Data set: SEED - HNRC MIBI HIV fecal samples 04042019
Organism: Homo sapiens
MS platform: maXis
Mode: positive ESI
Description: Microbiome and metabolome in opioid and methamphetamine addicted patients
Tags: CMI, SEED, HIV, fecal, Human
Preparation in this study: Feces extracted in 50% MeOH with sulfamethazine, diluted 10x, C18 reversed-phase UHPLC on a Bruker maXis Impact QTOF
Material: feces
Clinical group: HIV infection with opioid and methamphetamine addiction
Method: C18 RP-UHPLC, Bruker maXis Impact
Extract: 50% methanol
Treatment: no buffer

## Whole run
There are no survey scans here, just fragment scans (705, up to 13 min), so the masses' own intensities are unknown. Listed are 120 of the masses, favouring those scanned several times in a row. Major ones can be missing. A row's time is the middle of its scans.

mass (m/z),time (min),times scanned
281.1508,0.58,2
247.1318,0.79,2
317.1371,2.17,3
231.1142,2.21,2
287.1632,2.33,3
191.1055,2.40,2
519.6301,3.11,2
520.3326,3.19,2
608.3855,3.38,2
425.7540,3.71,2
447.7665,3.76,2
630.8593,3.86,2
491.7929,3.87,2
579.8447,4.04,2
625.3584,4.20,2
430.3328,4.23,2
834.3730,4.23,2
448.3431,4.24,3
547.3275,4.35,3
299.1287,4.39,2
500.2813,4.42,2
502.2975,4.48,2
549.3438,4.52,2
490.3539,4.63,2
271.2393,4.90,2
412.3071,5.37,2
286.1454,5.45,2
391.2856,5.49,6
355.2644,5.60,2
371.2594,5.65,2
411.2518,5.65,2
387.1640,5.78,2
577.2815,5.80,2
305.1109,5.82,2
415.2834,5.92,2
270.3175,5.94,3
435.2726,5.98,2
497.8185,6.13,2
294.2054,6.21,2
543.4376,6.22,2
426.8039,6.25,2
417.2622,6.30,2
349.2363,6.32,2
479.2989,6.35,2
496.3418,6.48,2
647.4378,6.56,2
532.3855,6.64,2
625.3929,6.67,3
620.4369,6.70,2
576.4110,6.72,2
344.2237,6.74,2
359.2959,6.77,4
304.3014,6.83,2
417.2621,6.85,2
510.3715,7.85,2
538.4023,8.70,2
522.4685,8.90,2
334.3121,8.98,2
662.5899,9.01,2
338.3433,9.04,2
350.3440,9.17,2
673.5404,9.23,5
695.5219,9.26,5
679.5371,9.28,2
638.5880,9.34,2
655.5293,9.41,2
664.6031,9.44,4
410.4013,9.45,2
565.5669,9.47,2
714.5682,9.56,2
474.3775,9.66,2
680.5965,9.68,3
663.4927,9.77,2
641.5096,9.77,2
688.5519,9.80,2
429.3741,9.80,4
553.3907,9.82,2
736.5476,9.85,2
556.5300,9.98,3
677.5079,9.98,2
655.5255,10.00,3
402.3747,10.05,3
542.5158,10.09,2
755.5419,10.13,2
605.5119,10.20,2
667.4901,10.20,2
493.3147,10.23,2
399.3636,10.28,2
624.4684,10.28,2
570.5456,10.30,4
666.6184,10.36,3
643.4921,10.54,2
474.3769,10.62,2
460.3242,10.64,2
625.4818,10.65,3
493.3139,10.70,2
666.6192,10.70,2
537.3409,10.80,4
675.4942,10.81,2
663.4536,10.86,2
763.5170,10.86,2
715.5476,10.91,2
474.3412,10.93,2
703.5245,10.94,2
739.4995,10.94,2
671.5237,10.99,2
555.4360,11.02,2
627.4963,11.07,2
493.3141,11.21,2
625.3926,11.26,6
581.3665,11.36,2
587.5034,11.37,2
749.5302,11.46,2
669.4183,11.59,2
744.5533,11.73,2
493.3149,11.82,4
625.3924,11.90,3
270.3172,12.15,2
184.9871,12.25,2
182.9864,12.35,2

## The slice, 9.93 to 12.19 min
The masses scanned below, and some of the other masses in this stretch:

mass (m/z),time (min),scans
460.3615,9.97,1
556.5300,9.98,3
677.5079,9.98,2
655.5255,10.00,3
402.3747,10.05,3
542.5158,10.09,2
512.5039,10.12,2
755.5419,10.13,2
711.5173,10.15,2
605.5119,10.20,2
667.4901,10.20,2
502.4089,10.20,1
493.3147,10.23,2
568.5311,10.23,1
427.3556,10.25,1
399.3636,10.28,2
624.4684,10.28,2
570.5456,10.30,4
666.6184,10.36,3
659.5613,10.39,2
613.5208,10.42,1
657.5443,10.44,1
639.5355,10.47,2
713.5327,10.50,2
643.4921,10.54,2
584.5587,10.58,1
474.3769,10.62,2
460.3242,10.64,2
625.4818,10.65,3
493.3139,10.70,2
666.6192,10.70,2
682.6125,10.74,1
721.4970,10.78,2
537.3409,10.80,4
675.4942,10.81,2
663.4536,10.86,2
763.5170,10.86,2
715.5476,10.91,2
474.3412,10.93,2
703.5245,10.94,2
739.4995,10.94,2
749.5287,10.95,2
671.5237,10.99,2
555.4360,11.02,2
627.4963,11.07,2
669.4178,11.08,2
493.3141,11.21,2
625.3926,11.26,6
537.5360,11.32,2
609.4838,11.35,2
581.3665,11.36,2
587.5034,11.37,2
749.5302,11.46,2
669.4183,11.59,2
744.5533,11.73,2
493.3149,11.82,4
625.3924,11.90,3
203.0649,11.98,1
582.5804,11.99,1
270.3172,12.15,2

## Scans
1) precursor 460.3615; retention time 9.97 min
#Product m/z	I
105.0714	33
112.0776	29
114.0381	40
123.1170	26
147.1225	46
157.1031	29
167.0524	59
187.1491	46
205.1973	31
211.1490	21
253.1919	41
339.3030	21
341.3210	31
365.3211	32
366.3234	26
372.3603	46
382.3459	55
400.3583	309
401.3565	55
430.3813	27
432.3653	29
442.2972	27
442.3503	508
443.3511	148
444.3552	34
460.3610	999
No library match. Candidate ion formulas, none certain: C32H46NO+ 0.86. If C32H46NO+: peaks explained: 442.3503 C32H44N+, 432.3653 C31H46N+, 365.3211 C27H41+, 341.3210 C25H41+, 211.1490 C16H19+, 205.1973 C15H25+, 187.1491 C14H19+, 157.1031 C12H13+, 123.1170 C9H15+, 112.0776 C6H10NO+, 105.0714 C8H9+. Neutral losses: H2O to 442.3503.

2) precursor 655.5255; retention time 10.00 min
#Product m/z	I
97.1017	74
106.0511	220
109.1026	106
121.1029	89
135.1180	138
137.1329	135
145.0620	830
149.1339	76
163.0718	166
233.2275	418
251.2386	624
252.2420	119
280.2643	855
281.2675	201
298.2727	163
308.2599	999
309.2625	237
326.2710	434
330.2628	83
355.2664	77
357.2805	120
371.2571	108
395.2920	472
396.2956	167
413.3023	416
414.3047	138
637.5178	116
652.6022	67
Likely formula C37H70N2O7 ([M+H]+, ion C37H71N2O7+). Likely class: Carboxylic acids and derivatives.
Ranked candidates for C37H70N2O7 [M+H]+: CC(C)CCCCCCCCCCCC(=O)OC(CCCCCCCCCCCC(C)C)CC(=O)NCC(=O)NC(CO)C(=O)O: 49%; NAGlySer 15:0/17:0, CCCCCCCCCCCCCCC(=O)OC(CCCCCCCC)CCCCCCCC(=O)NCC(=O)NC(CO)C(=O)O: 5%; none of these: 46%
Peak assignments: 637.5178 = C37H69N2O6+ loss of H2O; 413.3023 = C22H41N2O5+; 395.2920 = C22H39N2O4+; 371.2571 = C19H35N2O5+; 355.2664 = C24H35O2+; 326.2710 = C19H36NO3+; 308.2599 = C19H34NO2+; 280.2643 = C18H34NO+; 251.2386 = C17H31O+; 233.2275 = C17H29+; 163.0718 = C5H11N2O4+; 149.1339 = C11H17+; 145.0620 = C5H9N2O3+; 137.1329 = C10H17+; 135.1180 = C10H15+; 121.1029 = C9H13+; 109.1026 = C8H13+; 106.0511 = C3H8NO3+; 97.1017 = C7H13+

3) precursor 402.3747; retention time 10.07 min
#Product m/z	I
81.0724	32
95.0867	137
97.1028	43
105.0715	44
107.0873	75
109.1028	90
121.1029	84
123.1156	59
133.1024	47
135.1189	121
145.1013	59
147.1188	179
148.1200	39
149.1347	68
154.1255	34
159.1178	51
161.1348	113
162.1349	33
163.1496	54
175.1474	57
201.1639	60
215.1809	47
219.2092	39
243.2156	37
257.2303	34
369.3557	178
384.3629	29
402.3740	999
Likely formula C27H47NO ([M+H]+, ion C27H48NO+). Likely class: Steroids and steroid derivatives.
Ranked candidates for C27H47NO [M+H]+: CC(C)CCCC(C)C1CCC2C3CC=C4CC(NO)CCC4(C)C3CCC12C: 28%; CNC(C)CCCC(C)C1CCC2C3CC=C4CC(O)CCC4(C)C3CCC12C: 6%; CC(C)CCCC(C)C1CCC2C3CC=C4CC(ON)CCC4(C)C3CCC12C: 5%; CC(C)CCCC(C)C1CCC2C3CC(=NO)C4CCCCC4(C)C3CCC12C: 4%; none of these: 57%
Peak assignments: 402.3740 = C27H48NO+ (precursor); 384.3629 = C27H46N+ loss of H2O; 257.2303 = C19H29+; 215.1809 = C16H23+; 163.1496 = C12H19+; 161.1348 = C12H17+; 159.1178 = C12H15+; 149.1347 = C11H17+; 147.1188 = C11H15+; 145.1013 = C11H13+; 135.1189 = C10H15+; 133.1024 = C10H13+; 121.1029 = C9H13+; 109.1028 = C8H13+; 107.0873 = C8H11+; 105.0715 = C8H9+; 97.1028 = C7H13+; 95.0867 = C7H11+

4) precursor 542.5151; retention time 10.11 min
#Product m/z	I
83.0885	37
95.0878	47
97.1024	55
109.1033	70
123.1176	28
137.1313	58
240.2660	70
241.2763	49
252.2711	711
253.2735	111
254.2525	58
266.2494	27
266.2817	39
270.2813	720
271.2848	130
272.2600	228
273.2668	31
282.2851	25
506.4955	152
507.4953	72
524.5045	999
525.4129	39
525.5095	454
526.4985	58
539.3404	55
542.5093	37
Likely formula C33H67NO4 ([M+H]+, ion C33H68NO4+). Likely class: Sphingolipids.
Peak assignments: 524.5045 = C33H66NO3+ loss of H2O; 506.4955 = C33H64NO2+ loss of 2 H2O; 272.2600 = C16H34NO2+; 270.2813 = C17H36NO+; 252.2711 = C17H34N+; 109.1033 = C8H13+; 97.1024 = C7H13+

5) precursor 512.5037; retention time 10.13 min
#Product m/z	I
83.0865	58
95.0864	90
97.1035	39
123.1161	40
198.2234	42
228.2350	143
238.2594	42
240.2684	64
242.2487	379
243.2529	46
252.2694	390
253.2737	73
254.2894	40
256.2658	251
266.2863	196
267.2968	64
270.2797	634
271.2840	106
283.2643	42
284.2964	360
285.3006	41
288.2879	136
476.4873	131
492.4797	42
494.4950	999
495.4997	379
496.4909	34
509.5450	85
Likely formula C32H65NO3 ([M+H]+, ion C32H66NO3+). Likely class: Sphingolipids.
Peak assignments: 494.4950 = C32H64NO2+ loss of H2O; 476.4873 = C32H62NO+ loss of 2 H2O; 284.2964 = C18H38NO+; 283.2643 = C18H35O2+; 270.2797 = C17H36NO+; 266.2863 = C18H36N+; 256.2658 = C16H34NO+; 252.2694 = C17H34N+; 242.2487 = C15H32NO+; 228.2350 = C14H30NO+; 198.2234 = C13H28N+; 95.0864 = C7H11+; 83.0865 = C6H11+

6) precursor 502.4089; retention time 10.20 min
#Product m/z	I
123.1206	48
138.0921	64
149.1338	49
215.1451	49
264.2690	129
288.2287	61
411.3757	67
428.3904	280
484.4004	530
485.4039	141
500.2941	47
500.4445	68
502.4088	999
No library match. Candidate ion formulas, none certain: C35H52NO+ 0.80. If C35H52NO+: assigned product ions: 484.4004 C35H50N+, 264.2690 C18H34N+, 215.1451 C15H19O+, 149.1338 C11H17+, 138.0921 C8H12NO+. Neutral losses: H2O to 484.4004.

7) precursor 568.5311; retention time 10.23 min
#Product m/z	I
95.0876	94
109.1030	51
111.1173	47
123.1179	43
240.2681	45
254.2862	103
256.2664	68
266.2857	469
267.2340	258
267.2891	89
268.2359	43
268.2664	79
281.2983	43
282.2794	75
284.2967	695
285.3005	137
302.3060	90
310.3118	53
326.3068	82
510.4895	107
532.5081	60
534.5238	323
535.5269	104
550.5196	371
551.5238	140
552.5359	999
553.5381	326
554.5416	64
Composition C35H70NO4+; not identified further.

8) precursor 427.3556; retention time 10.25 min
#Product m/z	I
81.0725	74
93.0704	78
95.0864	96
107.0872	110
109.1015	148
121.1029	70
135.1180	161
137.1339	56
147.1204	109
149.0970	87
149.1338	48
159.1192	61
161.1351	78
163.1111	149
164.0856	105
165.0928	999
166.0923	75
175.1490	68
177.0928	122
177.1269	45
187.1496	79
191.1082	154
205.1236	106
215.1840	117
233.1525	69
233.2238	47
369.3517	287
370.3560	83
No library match. Candidate ion formulas, none certain: C24H47N2O4+ 0.52. Top candidate: [M+H]+ of C24H46N2O4. If C24H47N2O4+: fragments: 369.3517 C22H45N2O2+, 233.2238 C12H29N2O2+, 233.1525 C10H21N2O4+, 205.1236 C13H17O2+, 191.1082 C12H15O2+, 187.1496 C14H19+, 177.0928 C11H13O2+, 175.1490 C13H19+, 165.0928 C10H13O2+, 161.1351 C12H17+, 159.1192 C12H15+, 149.1338 C11H17+, 149.0970 C10H13O+, 137.1339 C10H17+, 135.1180 C10H15+, 121.1029 C9H13+, 109.1015 C8H13+, 107.0872 C8H11+, 95.0864 C7H11+, 93.0704 C7H9+.

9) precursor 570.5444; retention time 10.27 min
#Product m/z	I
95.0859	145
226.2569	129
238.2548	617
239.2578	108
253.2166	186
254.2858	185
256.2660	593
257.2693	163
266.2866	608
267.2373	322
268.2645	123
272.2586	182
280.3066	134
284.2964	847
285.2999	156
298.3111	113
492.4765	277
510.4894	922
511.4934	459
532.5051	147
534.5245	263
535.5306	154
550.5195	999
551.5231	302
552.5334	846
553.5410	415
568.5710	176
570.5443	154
Best ion formula, uncertain: C35H72NO4+.

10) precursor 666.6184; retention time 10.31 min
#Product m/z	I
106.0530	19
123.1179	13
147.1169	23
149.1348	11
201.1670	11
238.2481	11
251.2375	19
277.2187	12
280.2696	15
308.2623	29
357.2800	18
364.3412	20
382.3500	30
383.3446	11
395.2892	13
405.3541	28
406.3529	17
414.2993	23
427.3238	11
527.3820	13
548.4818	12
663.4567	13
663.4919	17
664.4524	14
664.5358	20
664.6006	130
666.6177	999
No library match. Formula: undetermined. Fragments with one fitting formula: 149.1348 C11H17+, 123.1179 C9H15+.

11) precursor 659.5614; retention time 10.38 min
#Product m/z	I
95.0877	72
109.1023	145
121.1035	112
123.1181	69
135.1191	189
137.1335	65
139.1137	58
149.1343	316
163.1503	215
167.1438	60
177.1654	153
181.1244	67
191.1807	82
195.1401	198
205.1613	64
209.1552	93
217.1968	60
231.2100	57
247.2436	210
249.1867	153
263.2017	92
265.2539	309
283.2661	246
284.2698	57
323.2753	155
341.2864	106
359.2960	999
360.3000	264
Likely formula C42H74O5 ([M+H]+, ion C42H75O5+). Likely class: Steroids and steroid derivatives.
Peak assignments: 359.2960 = C24H39O2+; 341.2864 = C24H37O+; 323.2753 = C24H35+; 283.2661 = C18H35O2+; 265.2539 = C18H33O+; 263.2017 = C17H27O2+; 249.1867 = C16H25O2+; 247.2436 = C18H31+; 217.1968 = C16H25+; 209.1552 = C13H21O2+; 205.1613 = C14H21O+; 195.1401 = C12H19O2+; 191.1807 = C14H23+; 181.1244 = C11H17O2+; 177.1654 = C13H21+; 167.1438 = C11H19O+; 163.1503 = C12H19+; 149.1343 = C11H17+; 139.1137 = C9H15O+; 137.1335 = C10H17+; 135.1191 = C10H15+; 123.1181 = C9H15+; 121.1035 = C9H13+; 109.1023 = C8H13+

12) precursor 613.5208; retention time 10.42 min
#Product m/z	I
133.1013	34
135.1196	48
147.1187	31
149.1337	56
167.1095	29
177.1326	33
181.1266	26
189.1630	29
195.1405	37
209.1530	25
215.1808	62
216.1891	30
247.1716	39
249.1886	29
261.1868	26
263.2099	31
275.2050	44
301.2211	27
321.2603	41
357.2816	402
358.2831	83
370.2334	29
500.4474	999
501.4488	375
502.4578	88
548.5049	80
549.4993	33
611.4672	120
Best ion formula, uncertain: C40H69O4+. Some main peaks are unassigned, so the spectrum may be mixed.

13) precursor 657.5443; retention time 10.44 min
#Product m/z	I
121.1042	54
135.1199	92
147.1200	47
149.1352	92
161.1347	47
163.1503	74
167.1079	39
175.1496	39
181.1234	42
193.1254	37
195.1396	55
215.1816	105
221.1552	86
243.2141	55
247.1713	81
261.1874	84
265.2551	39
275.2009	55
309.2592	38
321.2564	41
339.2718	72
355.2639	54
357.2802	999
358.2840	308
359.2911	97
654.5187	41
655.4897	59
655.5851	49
Likely formula C42H72O5 ([M+H]+, ion C42H73O5+). Likely class: Steroids and steroid derivatives.
Peak assignments: 357.2802 = C24H37O2+; 355.2639 = C24H35O2+; 339.2718 = C24H35O+; 275.2009 = C18H27O2+; 261.1874 = C17H25O2+; 247.1713 = C16H23O2+; 243.2141 = C18H27+; 221.1552 = C14H21O2+; 215.1816 = C16H23+; 195.1396 = C12H19O2+; 181.1234 = C11H17O2+; 163.1503 = C12H19+; 161.1347 = C12H17+

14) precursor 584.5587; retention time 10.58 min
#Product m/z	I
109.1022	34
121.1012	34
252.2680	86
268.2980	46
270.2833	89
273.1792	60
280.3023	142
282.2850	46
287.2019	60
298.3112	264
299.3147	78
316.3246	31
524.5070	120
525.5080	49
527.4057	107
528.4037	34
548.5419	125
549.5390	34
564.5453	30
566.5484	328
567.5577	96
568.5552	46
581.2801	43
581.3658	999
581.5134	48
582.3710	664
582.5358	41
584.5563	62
Composition C36H74NO4+; not identified further. Some main peaks are unassigned, so the spectrum may be mixed.

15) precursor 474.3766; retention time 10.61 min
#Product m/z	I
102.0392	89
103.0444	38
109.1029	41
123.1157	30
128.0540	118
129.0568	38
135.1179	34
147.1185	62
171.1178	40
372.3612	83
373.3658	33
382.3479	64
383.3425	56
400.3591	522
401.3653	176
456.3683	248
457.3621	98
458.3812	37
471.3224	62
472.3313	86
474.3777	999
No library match. Formula: undetermined. Neutral losses: H2O to 456.3683. Fragments with one fitting formula: 147.1185 C11H15+, 135.1179 C10H15+, 109.1029 C8H13+.

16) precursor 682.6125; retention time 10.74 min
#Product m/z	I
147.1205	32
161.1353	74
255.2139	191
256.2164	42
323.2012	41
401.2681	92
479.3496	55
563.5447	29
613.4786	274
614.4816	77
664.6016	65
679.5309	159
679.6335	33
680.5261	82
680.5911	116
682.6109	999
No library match. Formula: undetermined. Neutral losses: H2O to 664.6016. Fragments with one fitting formula: 161.1353 C12H17+.

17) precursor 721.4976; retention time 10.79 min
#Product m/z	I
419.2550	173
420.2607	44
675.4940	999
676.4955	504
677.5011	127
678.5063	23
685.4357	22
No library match. Candidate ion formulas, none certain: C47H65N2O4+ 0.19. Neutral losses: CH2O2 to 675.4940.

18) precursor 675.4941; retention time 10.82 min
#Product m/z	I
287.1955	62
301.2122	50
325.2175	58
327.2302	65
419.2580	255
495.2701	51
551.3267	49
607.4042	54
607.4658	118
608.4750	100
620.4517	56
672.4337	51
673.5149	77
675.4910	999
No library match. Candidate ion formulas, none certain: C37H72O8P+ 0.11.

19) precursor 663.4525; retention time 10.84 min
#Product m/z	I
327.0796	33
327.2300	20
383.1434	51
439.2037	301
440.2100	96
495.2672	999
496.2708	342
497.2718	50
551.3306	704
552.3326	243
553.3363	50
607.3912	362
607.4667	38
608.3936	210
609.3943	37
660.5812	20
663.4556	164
C42H63O4P, seen as [M+H]+. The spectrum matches Tris(2,4-di-tert-butylphenyl)phosphate, CC(C)(C)c1ccc(OP(=O)(Oc2ccc(C(C)(C)C)cc2C(C)(C)C)Oc2ccc(C(C)(C)C)cc2C(C)(C)C)c(C(C)(C)C)c1 (MSI level 2).
Peak assignments: 663.4556 = C42H64O4P+ (precursor); 551.3306 = C34H48O4P+; 495.2672 = C30H40O4P+; 439.2037 = C26H32O4P+; 383.1434 = C22H24O4P+; 327.0796 = C18H16O4P+

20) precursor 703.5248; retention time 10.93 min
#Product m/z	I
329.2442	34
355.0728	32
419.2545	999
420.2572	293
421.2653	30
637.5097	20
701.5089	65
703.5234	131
Best ion formula, uncertain: C39H72N2NaO7+.
Ranked candidates for C39H72N2O7 [M+Na]+: CCCCCCC=CC(CCCCCCC(=O)NCC(=O)NC(CO)C(=O)O)OC(=O)CCCCCCCCCCCCCCCCC: 26%; none of these: 74%
Peak assignments: 703.5234 = C39H72N2NaO7+ (precursor); 419.2545 = C21H36N2NaO5+

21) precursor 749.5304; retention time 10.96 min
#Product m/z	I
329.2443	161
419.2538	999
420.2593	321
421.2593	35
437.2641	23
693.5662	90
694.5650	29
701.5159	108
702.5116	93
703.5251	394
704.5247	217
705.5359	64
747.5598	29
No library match. Candidate ion formulas, none certain: C49H69N2O4+ 0.18. Neutral losses: CH2O2 to 703.5251.

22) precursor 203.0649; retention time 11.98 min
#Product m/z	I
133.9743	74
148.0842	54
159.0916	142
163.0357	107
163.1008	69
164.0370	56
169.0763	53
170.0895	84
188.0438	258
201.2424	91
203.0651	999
Composition C11H11N2S+; not identified further. This scan alone may not settle the call.

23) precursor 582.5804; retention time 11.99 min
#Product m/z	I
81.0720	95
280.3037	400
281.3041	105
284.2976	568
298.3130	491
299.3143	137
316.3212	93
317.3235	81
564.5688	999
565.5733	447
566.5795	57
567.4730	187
Composition C37H76NO3+; not identified further.

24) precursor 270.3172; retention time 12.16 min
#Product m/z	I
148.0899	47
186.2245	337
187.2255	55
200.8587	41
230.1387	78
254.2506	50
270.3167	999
Composition C18H40N+; not identified further. Likely class: Organonitrogen compounds.
Peak assignments: 270.3167 = C18H40N+ (precursor); 186.2245 = C12H28N+ loss of C6H12

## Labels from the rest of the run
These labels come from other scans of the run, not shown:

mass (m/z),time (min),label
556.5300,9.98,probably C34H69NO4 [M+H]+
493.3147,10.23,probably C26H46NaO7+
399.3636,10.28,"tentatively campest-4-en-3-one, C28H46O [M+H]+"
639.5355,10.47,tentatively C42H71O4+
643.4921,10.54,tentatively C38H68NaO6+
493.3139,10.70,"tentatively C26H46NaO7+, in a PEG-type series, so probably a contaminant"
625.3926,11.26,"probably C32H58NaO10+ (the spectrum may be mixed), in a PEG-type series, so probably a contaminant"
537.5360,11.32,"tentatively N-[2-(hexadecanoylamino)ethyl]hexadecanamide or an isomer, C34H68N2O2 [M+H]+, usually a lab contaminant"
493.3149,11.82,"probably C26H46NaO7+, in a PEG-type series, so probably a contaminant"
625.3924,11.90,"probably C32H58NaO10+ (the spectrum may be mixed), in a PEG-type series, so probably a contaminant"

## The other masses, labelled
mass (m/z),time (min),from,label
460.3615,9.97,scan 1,unknown
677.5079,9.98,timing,probably [M+Na]+ of the molecule that gives 655.5255 (C37H70N2O7)
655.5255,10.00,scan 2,probably C37H70N2O7 [M+H]+
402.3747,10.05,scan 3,probably C27H47NO [M+H]+
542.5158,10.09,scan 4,probably C33H67NO4 [M+H]+
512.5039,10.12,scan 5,probably C32H65NO3 [M+H]+
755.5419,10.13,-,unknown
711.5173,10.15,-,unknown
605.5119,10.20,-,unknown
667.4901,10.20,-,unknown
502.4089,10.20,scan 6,unknown
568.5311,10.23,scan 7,probably C35H70NO4+
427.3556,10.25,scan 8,unknown
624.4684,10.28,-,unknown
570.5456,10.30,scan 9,tentatively C35H72NO4+
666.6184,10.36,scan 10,unknown
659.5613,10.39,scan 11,probably C42H74O5 [M+H]+
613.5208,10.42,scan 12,tentatively C40H69O4+ (the spectrum may be mixed)
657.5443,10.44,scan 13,probably C42H72O5 [M+H]+
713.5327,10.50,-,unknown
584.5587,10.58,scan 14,probably C36H74NO4+ (the spectrum may be mixed)
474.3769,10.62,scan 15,unknown
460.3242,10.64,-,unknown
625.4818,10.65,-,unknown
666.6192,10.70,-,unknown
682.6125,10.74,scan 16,unknown
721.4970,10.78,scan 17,unknown
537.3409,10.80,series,"likely an ethoxylated polymer, in a series 44.026 Da apart in neutral mass"
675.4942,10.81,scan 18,unknown
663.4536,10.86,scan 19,"putatively Tris(2,4-di-tert-butylphenyl)phosphate, C42H63O4P [M+H]+, usually a lab contaminant"
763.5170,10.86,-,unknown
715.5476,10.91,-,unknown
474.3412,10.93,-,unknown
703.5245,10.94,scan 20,tentatively C39H72N2NaO7+
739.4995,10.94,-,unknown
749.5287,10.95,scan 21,unknown
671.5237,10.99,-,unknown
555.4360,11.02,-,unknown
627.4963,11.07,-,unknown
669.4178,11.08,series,"likely an ethoxylated polymer, in a series 44.026 Da apart in neutral mass"
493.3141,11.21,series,"likely an ethoxylated polymer, in a series 44.026 Da apart in neutral mass"
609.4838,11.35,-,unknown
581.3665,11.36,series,"likely an ethoxylated polymer, in a series 44.026 Da apart in neutral mass"
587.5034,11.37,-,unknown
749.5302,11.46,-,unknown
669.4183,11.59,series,"likely an ethoxylated polymer, in a series 44.026 Da apart in neutral mass"
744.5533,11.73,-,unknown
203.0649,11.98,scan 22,probably C11H11N2S+
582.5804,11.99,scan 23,probably C37H76NO3+
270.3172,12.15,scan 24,C18H40N+

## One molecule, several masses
- At 10.00 min, 2 masses probably come from one molecule, C37H70N2O7: 655.5255 [M+H]+ and 677.5079 [M+Na]+.